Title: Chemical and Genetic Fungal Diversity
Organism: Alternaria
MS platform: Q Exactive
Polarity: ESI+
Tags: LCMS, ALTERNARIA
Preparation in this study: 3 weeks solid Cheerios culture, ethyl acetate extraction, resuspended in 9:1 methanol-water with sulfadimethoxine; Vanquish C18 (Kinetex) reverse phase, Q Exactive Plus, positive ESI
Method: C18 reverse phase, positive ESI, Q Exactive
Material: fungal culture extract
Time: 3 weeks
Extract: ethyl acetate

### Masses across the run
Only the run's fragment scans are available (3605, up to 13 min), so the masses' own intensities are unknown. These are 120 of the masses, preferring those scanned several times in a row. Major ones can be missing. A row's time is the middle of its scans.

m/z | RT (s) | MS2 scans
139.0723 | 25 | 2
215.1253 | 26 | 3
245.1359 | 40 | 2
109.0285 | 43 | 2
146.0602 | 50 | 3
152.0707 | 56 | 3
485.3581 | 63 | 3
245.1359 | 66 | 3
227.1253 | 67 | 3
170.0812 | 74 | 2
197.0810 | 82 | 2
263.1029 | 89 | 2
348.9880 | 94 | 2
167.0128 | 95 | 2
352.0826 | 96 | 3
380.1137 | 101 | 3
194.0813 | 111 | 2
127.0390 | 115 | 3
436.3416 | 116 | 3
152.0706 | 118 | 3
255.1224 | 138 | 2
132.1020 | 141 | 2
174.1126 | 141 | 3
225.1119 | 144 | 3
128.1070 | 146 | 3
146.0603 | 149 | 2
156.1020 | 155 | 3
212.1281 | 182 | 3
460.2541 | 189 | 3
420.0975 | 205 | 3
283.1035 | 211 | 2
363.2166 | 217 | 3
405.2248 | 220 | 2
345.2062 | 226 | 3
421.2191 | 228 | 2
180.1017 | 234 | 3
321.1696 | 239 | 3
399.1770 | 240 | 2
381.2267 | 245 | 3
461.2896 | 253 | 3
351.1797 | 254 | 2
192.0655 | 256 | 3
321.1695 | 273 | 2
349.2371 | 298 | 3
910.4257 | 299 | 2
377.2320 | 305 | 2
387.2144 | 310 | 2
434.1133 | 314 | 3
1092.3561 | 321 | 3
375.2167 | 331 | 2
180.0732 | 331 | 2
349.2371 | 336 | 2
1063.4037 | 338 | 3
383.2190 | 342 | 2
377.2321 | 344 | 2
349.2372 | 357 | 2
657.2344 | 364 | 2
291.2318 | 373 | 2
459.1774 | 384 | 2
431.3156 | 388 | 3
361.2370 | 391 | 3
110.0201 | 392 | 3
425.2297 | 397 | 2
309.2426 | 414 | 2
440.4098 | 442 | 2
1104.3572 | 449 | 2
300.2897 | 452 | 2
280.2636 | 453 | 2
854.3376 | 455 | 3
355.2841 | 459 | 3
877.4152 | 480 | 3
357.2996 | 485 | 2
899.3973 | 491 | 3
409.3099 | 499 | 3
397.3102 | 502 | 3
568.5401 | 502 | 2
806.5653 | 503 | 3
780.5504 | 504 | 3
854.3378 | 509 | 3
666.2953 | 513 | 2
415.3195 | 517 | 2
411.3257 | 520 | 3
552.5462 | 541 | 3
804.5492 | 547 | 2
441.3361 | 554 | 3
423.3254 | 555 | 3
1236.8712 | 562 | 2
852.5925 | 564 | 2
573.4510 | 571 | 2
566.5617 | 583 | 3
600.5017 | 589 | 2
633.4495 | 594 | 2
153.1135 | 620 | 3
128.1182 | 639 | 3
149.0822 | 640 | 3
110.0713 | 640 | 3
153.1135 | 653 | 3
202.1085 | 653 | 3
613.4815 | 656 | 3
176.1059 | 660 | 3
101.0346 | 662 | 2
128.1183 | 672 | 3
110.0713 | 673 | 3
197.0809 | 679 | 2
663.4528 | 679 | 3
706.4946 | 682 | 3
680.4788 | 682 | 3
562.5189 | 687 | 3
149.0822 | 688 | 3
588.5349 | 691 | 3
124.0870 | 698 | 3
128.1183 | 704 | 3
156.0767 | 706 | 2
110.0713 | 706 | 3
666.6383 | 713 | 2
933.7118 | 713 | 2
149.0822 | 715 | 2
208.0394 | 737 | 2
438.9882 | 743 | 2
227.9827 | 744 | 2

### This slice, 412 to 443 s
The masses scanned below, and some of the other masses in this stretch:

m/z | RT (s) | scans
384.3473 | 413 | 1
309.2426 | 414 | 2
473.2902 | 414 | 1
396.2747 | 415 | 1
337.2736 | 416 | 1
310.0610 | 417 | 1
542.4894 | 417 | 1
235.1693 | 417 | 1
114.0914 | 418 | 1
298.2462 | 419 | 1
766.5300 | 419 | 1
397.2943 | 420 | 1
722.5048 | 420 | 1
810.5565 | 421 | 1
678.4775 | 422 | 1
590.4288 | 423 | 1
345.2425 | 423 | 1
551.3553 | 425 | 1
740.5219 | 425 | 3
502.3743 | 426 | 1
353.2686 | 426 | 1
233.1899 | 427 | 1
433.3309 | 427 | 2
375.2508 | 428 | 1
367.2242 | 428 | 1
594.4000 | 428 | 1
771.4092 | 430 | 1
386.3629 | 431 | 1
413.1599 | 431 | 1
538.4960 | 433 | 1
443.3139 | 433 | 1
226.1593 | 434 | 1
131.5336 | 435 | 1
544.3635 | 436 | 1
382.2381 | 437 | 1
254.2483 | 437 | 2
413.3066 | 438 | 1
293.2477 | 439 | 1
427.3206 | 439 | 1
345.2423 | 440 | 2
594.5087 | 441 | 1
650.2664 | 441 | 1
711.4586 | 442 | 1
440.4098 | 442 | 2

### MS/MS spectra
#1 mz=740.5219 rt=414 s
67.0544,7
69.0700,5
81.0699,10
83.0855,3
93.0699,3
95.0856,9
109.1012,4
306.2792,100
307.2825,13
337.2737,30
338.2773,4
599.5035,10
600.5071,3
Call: [M+H]+ of C41H74NO8P; a weak lead is LNAPE 18:2/N-18:2, CCCCCC=CCC=CCCCCCCCC(=O)NCCOP(=O)(O)OCC(O)COC(=O)CCCCCCCC=CCC=CCCCCC or something close to it. Likely class: Glycerophospholipids.
Peak formulas, by exact mass: m/z 599.5035 C39H67O4+ | m/z 337.2737 C21H37O3+ | m/z 306.2792 C20H36NO+ | m/z 109.1012 C8H13+ | m/z 95.0856 C7H11+ | m/z 81.0699 C6H9+ | m/z 69.0700 C5H9+ | m/z 67.0544 C5H7+

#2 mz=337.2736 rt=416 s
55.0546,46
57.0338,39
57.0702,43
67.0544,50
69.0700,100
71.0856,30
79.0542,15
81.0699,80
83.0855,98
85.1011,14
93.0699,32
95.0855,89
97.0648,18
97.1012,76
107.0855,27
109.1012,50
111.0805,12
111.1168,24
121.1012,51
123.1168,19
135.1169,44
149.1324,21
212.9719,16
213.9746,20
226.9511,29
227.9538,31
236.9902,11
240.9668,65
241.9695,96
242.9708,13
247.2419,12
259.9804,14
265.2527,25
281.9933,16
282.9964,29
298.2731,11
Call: A weak lead: MG 18:2, C21H38O4, [M+H-H2O]+.
Peak formulas, by exact mass: m/z 265.2527 C18H33O+ | m/z 247.2419 C18H31+ | m/z 149.1324 C11H17+ | m/z 135.1169 C10H15+ | m/z 123.1168 C9H15+ | m/z 111.1168 C8H15+ | m/z 111.0805 C7H11O+ | m/z 109.1012 C8H13+ | m/z 107.0855 C8H11+ | m/z 97.1012 C7H13+ | m/z 97.0648 C6H9O+ | m/z 95.0855 C7H11+ | m/z 93.0699 C7H9+ | m/z 85.1011 C6H13+ | m/z 83.0855 C6H11+ | m/z 81.0699 C6H9+ | m/z 79.0542 C6H7+ | m/z 71.0856 C5H11+ | m/z 69.0700 C5H9+ | m/z 67.0544 C5H7+ | m/z 57.0702 C4H9+ | m/z 57.0338 C3H5O+ | m/z 55.0546 C4H7+

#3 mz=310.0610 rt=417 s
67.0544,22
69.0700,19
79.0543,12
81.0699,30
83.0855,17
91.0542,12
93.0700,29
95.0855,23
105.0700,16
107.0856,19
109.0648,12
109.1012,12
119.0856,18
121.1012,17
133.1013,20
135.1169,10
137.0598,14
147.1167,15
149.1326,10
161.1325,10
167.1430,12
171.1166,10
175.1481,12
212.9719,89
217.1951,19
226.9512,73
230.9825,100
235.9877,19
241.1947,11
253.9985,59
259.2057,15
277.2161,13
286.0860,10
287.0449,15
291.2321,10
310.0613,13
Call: Likely inorganic or metal-containing ion. A better scan would help confirm this.

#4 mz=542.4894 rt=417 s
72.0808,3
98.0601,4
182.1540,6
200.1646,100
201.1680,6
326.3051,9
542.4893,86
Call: Tentative composition C31H64N3O4+.
Peak formulas, by exact mass: m/z 542.4893 C31H64N3O4+ precursor | m/z 326.3051 C20H40NO2+ | m/z 200.1646 C11H22NO2+ | m/z 182.1540 C11H20NO+

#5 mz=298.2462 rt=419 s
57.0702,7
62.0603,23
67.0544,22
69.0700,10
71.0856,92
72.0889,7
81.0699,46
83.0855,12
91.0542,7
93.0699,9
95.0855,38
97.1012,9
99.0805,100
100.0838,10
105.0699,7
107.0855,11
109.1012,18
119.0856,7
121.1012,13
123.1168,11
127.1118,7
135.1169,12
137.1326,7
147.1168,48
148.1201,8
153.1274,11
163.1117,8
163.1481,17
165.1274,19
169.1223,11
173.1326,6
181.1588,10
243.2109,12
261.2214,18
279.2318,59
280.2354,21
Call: Tentative composition C18H33O3+. The selected precursor is its M+1 isotope peak.

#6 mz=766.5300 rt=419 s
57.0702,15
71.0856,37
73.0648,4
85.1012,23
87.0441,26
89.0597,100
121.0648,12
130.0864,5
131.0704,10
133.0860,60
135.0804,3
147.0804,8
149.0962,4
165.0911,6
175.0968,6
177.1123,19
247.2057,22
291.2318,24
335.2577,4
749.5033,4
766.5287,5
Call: [M+NH4]+ of C39H72O13; a weak lead is CCCCCCCCCc1ccc(OCCOCCOCCOCCOCCOCCOCCOCCOCCOCCOCCOCCO)cc1 or something close to it.
Chance of each structure for C39H72O13 [M+NH4]+: CCCCCCCCCc1ccc(OCCOCCOCCOCCOCCOCCOCCOCCOCCOCCOCCOCCO)cc1, p=33% | CCCCCCC(C)(C)c1ccc(OCCOCCOCCOCCOCCOCCOCCOCCOCCOCCOCCOCCO)cc1, p=4% | not listed, p=63%
Peak formulas, by exact mass: m/z 766.5287 C39H76NO13+ precursor | m/z 335.2577 C21H35O3+ | m/z 291.2318 C19H31O2+ | m/z 247.2057 C17H27O+ | m/z 177.1123 C8H17O4+ | m/z 175.0968 C8H15O4+ | m/z 165.0911 C10H13O2+ | m/z 149.0962 C10H13O+ | m/z 147.0804 C10H11O+ | m/z 133.0860 C6H13O3+ | m/z 131.0704 C6H11O3+ | m/z 121.0648 C8H9O+ | m/z 89.0597 C4H9O2+ | m/z 87.0441 C4H7O2+ | m/z 85.1012 C6H13+ | m/z 71.0856 C5H11+ | m/z 57.0702 C4H9+

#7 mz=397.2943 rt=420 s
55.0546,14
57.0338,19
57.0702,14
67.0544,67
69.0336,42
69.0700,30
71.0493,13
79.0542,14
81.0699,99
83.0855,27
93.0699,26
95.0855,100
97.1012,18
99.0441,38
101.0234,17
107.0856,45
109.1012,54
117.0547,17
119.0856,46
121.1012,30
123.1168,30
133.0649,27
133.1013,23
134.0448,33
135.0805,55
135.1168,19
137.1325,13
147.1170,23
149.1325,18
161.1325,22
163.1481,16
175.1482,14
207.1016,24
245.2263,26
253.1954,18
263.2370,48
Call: Tentative composition C23H41O5+.
Peak formulas, by exact mass: m/z 263.2370 C18H31O+ | m/z 245.2263 C18H29+ | m/z 207.1016 C12H15O3+ | m/z 175.1482 C13H19+ | m/z 163.1481 C12H19+ | m/z 161.1325 C12H17+ | m/z 149.1325 C11H17+ | m/z 147.1170 C11H15+ | m/z 137.1325 C10H17+ | m/z 135.1168 C10H15+ | m/z 135.0805 C9H11O+ | m/z 133.1013 C10H13+ | m/z 133.0649 C9H9O+ | m/z 123.1168 C9H15+ | m/z 119.0856 C9H11+ | m/z 117.0547 C5H9O3+ | m/z 109.1012 C8H13+ | m/z 107.0856 C8H11+ | m/z 101.0234 C4H5O3+ | m/z 99.0441 C5H7O2+ | m/z 97.1012 C7H13+ | m/z 95.0855 C7H11+ | m/z 93.0699 C7H9+ | m/z 83.0855 C6H11+ | m/z 81.0699 C6H9+ | m/z 79.0542 C6H7+ | m/z 71.0493 C4H7O+ | m/z 69.0700 C5H9+ | m/z 69.0336 C4H5O+ | m/z 67.0544 C5H7+ | m/z 57.0702 C4H9+ | m/z 57.0338 C3H5O+ | m/z 55.0546 C4H7+

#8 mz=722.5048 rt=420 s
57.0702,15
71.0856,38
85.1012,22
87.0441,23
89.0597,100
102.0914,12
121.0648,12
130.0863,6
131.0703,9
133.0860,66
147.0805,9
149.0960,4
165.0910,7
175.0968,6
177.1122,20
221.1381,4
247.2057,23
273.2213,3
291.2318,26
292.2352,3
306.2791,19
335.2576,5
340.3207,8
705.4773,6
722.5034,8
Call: [M+NH4]+ of C37H68O12; a weak lead is CCCCCCCCCc1ccc(OCCOCCOCCOCCOCCOCCOCCOCCOCCOCCOCCO)cc1 or something close to it.
Chance of each structure for C37H68O12 [M+NH4]+: CCCCCCCCCc1ccc(OCCOCCOCCOCCOCCOCCOCCOCCOCCOCCOCCO)cc1, p=37% | CCCCCCC(C)(C)c1ccc(OCCOCCOCCOCCOCCOCCOCCOCCOCCOCCOCCO)cc1, p=11% | CCC(C)CCC(CC)c1ccc(OCCOCCOCCOCCOCCOCCOCCOCCOCCOCCOCCO)cc1, p=6% | not listed, p=46%
Peak formulas, by exact mass: m/z 722.5034 C37H72NO12+ precursor | m/z 705.4773 C37H69O12+ | m/z 340.3207 C21H42NO2+ | m/z 335.2576 C21H35O3+ | m/z 306.2791 C20H36NO+ | m/z 291.2318 C19H31O2+ | m/z 247.2057 C17H27O+ | m/z 177.1122 C8H17O4+ | m/z 175.0968 C8H15O4+ | m/z 165.0910 C10H13O2+ | m/z 149.0960 C10H13O+ | m/z 147.0805 C10H11O+ | m/z 133.0860 C6H13O3+ | m/z 131.0703 C6H11O3+ | m/z 121.0648 C8H9O+ | m/z 89.0597 C4H9O2+ | m/z 87.0441 C4H7O2+ | m/z 85.1012 C6H13+ | m/z 71.0856 C5H11+ | m/z 57.0702 C4H9+

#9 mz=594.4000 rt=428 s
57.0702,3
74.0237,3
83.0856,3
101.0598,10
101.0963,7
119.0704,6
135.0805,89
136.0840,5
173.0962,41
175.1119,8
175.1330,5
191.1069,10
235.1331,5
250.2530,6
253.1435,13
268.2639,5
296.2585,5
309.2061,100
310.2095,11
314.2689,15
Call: C33H56NO8+; most likely C33H52O8 as [M+NH4]+. No structure assigned. Likely class: Benzene and substituted derivatives.
Chance of each structure for C33H52O8 [M+NH4]+: CCCCOCCOCC(O)COc1ccc(C(C)(C)c2ccc(OCC(O)COCCOCCCC)cc2)cc1 (in silico), p=21% | not listed, p=79%
Peak formulas, by exact mass: m/z 314.2689 C18H36NO3+ | m/z 309.2061 C18H29O4+ | m/z 296.2585 C18H34NO2+ | m/z 268.2639 C17H34NO+ | m/z 253.1435 C14H21O4+ | m/z 250.2530 C17H32N+ | m/z 235.1331 C14H19O3+ | m/z 191.1069 C12H15O2+ | m/z 175.1330 C9H19O3+ | m/z 175.1119 C12H15O+ | m/z 173.0962 C12H13O+ | m/z 135.0805 C9H11O+ | m/z 119.0704 C5H11O3+ | m/z 101.0963 C6H13O+ | m/z 101.0598 C5H9O2+

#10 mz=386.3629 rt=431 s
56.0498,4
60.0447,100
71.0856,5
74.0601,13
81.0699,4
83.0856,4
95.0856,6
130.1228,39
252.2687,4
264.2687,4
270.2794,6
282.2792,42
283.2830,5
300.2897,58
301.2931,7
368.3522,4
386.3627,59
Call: Ion formula C23H48NO3+; adduct and structure open.
Peak formulas, by exact mass: m/z 386.3627 C23H48NO3+ precursor | m/z 300.2897 C18H38NO2+ | m/z 282.2792 C18H36NO+ | m/z 270.2794 C17H36NO+ | m/z 252.2687 C17H34N+ | m/z 130.1228 C7H16NO+ | m/z 95.0856 C7H11+ | m/z 74.0601 C3H8NO+ | m/z 71.0856 C5H11+ | m/z 60.0447 C2H6NO+

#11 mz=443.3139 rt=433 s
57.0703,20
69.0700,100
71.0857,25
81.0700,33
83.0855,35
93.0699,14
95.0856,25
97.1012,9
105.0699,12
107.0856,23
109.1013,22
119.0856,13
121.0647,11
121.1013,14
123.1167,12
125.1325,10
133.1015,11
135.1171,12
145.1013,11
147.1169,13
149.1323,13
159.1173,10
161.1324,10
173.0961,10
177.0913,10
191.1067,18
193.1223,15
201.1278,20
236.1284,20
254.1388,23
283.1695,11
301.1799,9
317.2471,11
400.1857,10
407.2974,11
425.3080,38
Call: Ion formula C28H43O4+; adduct and structure open.
Peak formulas, by exact mass: m/z 317.2471 C21H33O2+ | m/z 301.1799 C19H25O3+ | m/z 283.1695 C19H23O2+ | m/z 201.1278 C14H17O+ | m/z 193.1223 C12H17O2+ | m/z 191.1067 C12H15O2+ | m/z 177.0913 C11H13O2+ | m/z 173.0961 C12H13O+ | m/z 161.1324 C12H17+ | m/z 159.1173 C12H15+ | m/z 149.1323 C11H17+ | m/z 147.1169 C11H15+ | m/z 145.1013 C11H13+ | m/z 135.1171 C10H15+ | m/z 133.1015 C10H13+ | m/z 125.1325 C9H17+ | m/z 123.1167 C9H15+ | m/z 121.0647 C8H9O+ | m/z 119.0856 C9H11+ | m/z 109.1013 C8H13+ | m/z 107.0856 C8H11+ | m/z 105.0699 C8H9+ | m/z 97.1012 C7H13+ | m/z 95.0856 C7H11+ | m/z 93.0699 C7H9+ | m/z 83.0855 C6H11+ | m/z 81.0700 C6H9+ | m/z 71.0857 C5H11+ | m/z 69.0700 C5H9+ | m/z 57.0703 C4H9+

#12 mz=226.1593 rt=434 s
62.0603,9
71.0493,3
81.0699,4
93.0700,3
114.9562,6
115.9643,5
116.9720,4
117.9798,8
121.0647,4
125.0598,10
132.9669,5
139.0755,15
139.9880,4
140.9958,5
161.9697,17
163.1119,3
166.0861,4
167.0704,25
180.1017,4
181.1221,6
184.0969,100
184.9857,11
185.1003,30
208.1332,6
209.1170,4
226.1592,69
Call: Low-mass fragments fit 62.0603 C2H8NO+.

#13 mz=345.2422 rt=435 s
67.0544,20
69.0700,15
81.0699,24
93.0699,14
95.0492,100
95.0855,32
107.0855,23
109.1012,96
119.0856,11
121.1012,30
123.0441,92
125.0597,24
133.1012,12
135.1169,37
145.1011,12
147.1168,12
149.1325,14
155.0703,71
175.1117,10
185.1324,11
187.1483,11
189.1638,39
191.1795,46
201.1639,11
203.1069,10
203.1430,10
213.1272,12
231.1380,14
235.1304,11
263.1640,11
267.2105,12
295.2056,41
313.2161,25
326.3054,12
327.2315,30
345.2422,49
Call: Ion formula C22H33O3+; adduct and structure open. Likely class: Prenol lipids.
Peak formulas, by exact mass: m/z 345.2422 C22H33O3+ precursor | m/z 327.2315 C22H31O2+ | m/z 313.2161 C21H29O2+ | m/z 295.2056 C21H27O+ | m/z 267.2105 C20H27+ | m/z 263.1640 C16H23O3+ | m/z 231.1380 C15H19O2+ | m/z 213.1272 C15H17O+ | m/z 203.1430 C14H19O+ | m/z 203.1069 C13H15O2+ | m/z 201.1639 C15H21+ | m/z 191.1795 C14H23+ | m/z 189.1638 C14H21+ | m/z 187.1483 C14H19+ | m/z 185.1324 C14H17+ | m/z 175.1117 C12H15O+ | m/z 155.0703 C8H11O3+ | m/z 149.1325 C11H17+ | m/z 147.1168 C11H15+ | m/z 145.1011 C11H13+ | m/z 135.1169 C10H15+ | m/z 133.1012 C10H13+ | m/z 125.0597 C7H9O2+ | m/z 123.0441 C7H7O2+ | m/z 119.0856 C9H11+ | m/z 109.1012 C8H13+ | m/z 107.0855 C8H11+ | m/z 95.0855 C7H11+ | m/z 95.0492 C6H7O+ | m/z 93.0699 C7H9+ | m/z 81.0699 C6H9+ | m/z 69.0700 C5H9+ | m/z 67.0544 C5H7+

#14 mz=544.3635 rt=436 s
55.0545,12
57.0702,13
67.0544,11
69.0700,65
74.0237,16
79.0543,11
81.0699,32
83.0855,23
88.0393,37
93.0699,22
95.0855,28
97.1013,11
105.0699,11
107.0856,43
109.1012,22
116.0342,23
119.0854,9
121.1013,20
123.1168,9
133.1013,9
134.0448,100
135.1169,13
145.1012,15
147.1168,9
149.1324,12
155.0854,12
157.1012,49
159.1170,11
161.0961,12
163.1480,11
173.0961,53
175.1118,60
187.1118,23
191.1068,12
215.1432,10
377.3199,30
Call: Ion formula C32H50NO6+; adduct and structure open.
Peak formulas, by exact mass: m/z 377.3199 C28H41+ | m/z 215.1432 C15H19O+ | m/z 191.1068 C12H15O2+ | m/z 187.1118 C13H15O+ | m/z 175.1118 C12H15O+ | m/z 173.0961 C12H13O+ | m/z 163.1480 C12H19+ | m/z 161.0961 C11H13O+ | m/z 159.1170 C12H15+ | m/z 157.1012 C12H13+ | m/z 155.0854 C12H11+ | m/z 149.1324 C11H17+ | m/z 147.1168 C11H15+ | m/z 145.1012 C11H13+ | m/z 135.1169 C10H15+ | m/z 134.0448 C4H8NO4+ | m/z 133.1013 C10H13+ | m/z 123.1168 C9H15+ | m/z 119.0854 C9H11+ | m/z 116.0342 C4H6NO3+ | m/z 109.1012 C8H13+ | m/z 107.0856 C8H11+ | m/z 105.0699 C8H9+ | m/z 97.1013 C7H13+ | m/z 95.0855 C7H11+ | m/z 93.0699 C7H9+ | m/z 88.0393 C3H6NO2+ | m/z 83.0855 C6H11+ | m/z 81.0699 C6H9+ | m/z 79.0543 C6H7+ | m/z 74.0237 C2H4NO2+ | m/z 69.0700 C5H9+ | m/z 67.0544 C5H7+ | m/z 57.0702 C4H9+ | m/z 55.0545 C4H7+

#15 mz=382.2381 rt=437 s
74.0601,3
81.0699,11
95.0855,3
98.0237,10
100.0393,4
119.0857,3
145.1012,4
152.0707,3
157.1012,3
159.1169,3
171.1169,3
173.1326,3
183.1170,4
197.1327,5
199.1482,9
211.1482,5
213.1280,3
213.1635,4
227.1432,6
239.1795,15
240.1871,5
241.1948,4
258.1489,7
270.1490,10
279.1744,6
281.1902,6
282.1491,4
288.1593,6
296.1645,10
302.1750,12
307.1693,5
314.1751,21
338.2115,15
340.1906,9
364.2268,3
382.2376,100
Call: Ion formula C24H32NO3+; adduct and structure open.
Peak formulas, by exact mass: m/z 382.2376 C24H32NO3+ precursor | m/z 364.2268 C24H30NO2+ | m/z 340.1906 C21H26NO3+ | m/z 338.2115 C22H28NO2+ | m/z 314.1751 C19H24NO3+ | m/z 307.1693 C21H23O2+ | m/z 302.1750 C18H24NO3+ | m/z 296.1645 C19H22NO2+ | m/z 288.1593 C17H22NO3+ | m/z 282.1491 C18H20NO2+ | m/z 281.1902 C20H25O+ | m/z 279.1744 C20H23O+ | m/z 270.1490 C17H20NO2+ | m/z 258.1489 C16H20NO2+ | m/z 241.1948 C18H25+ | m/z 240.1871 C18H24+• | m/z 239.1795 C18H23+ | m/z 227.1432 C16H19O+ | m/z 213.1635 C16H21+ | m/z 213.1280 C15H17O+ | m/z 211.1482 C16H19+ | m/z 199.1482 C15H19+ | m/z 197.1327 C15H17+ | m/z 183.1170 C14H15+ | m/z 173.1326 C13H17+ | m/z 171.1169 C13H15+ | m/z 159.1169 C12H15+ | m/z 157.1012 C12H13+ | m/z 152.0707 C8H10NO2+ | m/z 145.1012 C11H13+ | m/z 119.0857 C9H11+ | m/z 100.0393 C4H6NO2+ | m/z 98.0237 C4H4NO2+ | m/z 95.0855 C7H11+ | m/z 81.0699 C6H9+ | m/z 74.0601 C3H8NO+

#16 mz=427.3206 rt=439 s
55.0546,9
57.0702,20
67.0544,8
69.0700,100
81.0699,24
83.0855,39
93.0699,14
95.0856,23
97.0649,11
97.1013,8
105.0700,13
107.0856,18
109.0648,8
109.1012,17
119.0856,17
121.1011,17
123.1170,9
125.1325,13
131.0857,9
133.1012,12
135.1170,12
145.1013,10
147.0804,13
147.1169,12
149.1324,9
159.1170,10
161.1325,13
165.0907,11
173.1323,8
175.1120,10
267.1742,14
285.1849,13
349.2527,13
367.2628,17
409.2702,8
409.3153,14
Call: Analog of Ergosterol peroxide (CC(C)C(C)C=CC(C)C1CCC2C1(C)CCC1C23C=CC2(CC(O)CCC12C)OO3); mass difference -2.0157, -H2. Formula C28H42O3, [M+H]+. The formula is firmer than the structure.
Peak formulas, by exact mass: m/z 267.1742 C19H23O+ | m/z 175.1120 C12H15O+ | m/z 173.1323 C13H17+ | m/z 161.1325 C12H17+ | m/z 159.1170 C12H15+ | m/z 149.1324 C11H17+ | m/z 147.1169 C11H15+ | m/z 147.0804 C10H11O+ | m/z 145.1013 C11H13+ | m/z 135.1170 C10H15+ | m/z 133.1012 C10H13+ | m/z 131.0857 C10H11+ | m/z 123.1170 C9H15+ | m/z 119.0856 C9H11+ | m/z 109.1012 C8H13+ | m/z 107.0856 C8H11+ | m/z 105.0700 C8H9+ | m/z 97.1013 C7H13+ | m/z 95.0856 C7H11+ | m/z 93.0699 C7H9+ | m/z 83.0855 C6H11+ | m/z 81.0699 C6H9+ | m/z 69.0700 C5H9+ | m/z 67.0544 C5H7+ | m/z 57.0702 C4H9+ | m/z 55.0546 C4H7+

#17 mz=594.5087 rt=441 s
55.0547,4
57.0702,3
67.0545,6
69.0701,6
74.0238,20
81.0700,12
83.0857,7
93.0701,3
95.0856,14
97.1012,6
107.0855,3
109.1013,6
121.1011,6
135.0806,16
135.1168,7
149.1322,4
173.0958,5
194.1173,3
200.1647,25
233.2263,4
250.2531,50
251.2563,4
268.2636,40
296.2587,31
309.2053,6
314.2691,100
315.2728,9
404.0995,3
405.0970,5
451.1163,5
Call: Ion formula C36H68NO5+; adduct and structure open.
Peak formulas, by exact mass: m/z 314.2691 C18H36NO3+ | m/z 309.2053 C18H29O4+ | m/z 296.2587 C18H34NO2+ | m/z 268.2636 C17H34NO+ | m/z 250.2531 C17H32N+ | m/z 200.1647 C11H22NO2+ | m/z 173.0958 C12H13O+ | m/z 135.1168 C10H15+ | m/z 135.0806 C9H11O+ | m/z 109.1013 C8H13+ | m/z 97.1012 C7H13+ | m/z 95.0856 C7H11+ | m/z 83.0857 C6H11+ | m/z 81.0700 C6H9+ | m/z 74.0238 C2H4NO2+ | m/z 69.0701 C5H9+ | m/z 67.0545 C5H7+

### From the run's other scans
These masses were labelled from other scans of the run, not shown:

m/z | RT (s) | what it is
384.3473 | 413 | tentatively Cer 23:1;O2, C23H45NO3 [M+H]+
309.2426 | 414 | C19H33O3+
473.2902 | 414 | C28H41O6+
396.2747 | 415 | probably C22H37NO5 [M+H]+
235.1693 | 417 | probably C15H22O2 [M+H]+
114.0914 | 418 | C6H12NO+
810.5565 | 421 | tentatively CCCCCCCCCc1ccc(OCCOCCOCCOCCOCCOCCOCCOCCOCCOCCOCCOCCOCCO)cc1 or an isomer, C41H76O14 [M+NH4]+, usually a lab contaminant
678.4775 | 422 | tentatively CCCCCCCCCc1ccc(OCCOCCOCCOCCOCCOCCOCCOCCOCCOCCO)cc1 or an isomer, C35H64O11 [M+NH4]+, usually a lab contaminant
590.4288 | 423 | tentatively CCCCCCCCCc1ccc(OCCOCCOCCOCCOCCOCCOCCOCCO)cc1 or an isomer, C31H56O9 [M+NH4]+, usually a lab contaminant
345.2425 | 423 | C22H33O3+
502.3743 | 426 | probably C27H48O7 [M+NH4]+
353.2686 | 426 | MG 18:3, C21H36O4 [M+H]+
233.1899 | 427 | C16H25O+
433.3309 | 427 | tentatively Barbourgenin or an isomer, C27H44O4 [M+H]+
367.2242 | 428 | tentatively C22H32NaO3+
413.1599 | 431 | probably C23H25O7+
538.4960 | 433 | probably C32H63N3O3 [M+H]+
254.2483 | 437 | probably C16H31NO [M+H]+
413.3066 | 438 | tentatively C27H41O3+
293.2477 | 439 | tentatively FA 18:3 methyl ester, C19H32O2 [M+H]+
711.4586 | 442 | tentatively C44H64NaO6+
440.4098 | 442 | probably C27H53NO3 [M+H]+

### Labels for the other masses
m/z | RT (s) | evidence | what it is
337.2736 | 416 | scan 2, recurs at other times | tentatively MG 18:2, C21H38O4 [M+H-H2O]+ (perhaps background, or a peak's tail)
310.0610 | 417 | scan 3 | probably an inorganic or metal-containing ion
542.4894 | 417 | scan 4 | tentatively C31H64N3O4+
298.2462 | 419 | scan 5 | perhaps an isotope peak of C18H33O3+
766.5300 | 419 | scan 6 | tentatively CCCCCCCCCc1ccc(OCCOCCOCCOCCOCCOCCOCCOCCOCCOCCOCCOCCO)cc1 or an isomer, C39H72O13 [M+NH4]+, usually a lab contaminant
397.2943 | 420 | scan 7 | tentatively C23H41O5+
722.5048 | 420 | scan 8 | tentatively CCCCCCCCCc1ccc(OCCOCCOCCOCCOCCOCCOCCOCCOCCOCCOCCO)cc1 or an isomer, C37H68O12 [M+NH4]+, usually a lab contaminant
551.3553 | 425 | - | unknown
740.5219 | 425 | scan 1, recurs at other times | tentatively LNAPE 18:2/N-18:2 or an isomer, C41H74NO8P [M+H]+ (perhaps background, or a peak's tail)
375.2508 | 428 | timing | probably [M+Na]+ of the molecule that gives 353.2686 (MG 18:3)
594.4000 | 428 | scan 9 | probably C33H52O8 [M+NH4]+
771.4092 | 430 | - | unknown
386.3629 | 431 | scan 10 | C23H48NO3+
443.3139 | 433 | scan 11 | C28H43O4+
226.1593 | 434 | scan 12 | unknown
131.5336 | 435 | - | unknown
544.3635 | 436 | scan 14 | C32H50NO6+
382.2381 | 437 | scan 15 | C24H32NO3+
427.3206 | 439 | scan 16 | probably C28H42O3 [M+H]+
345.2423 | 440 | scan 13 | C22H33O3+
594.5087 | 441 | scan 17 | C36H68NO5+
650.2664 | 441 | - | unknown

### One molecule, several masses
- At 426 s, 2 masses probably come from one molecule, MG 18:3 (C21H36O4): 353.2686 [M+H]+ and 375.2508 [M+Na]+.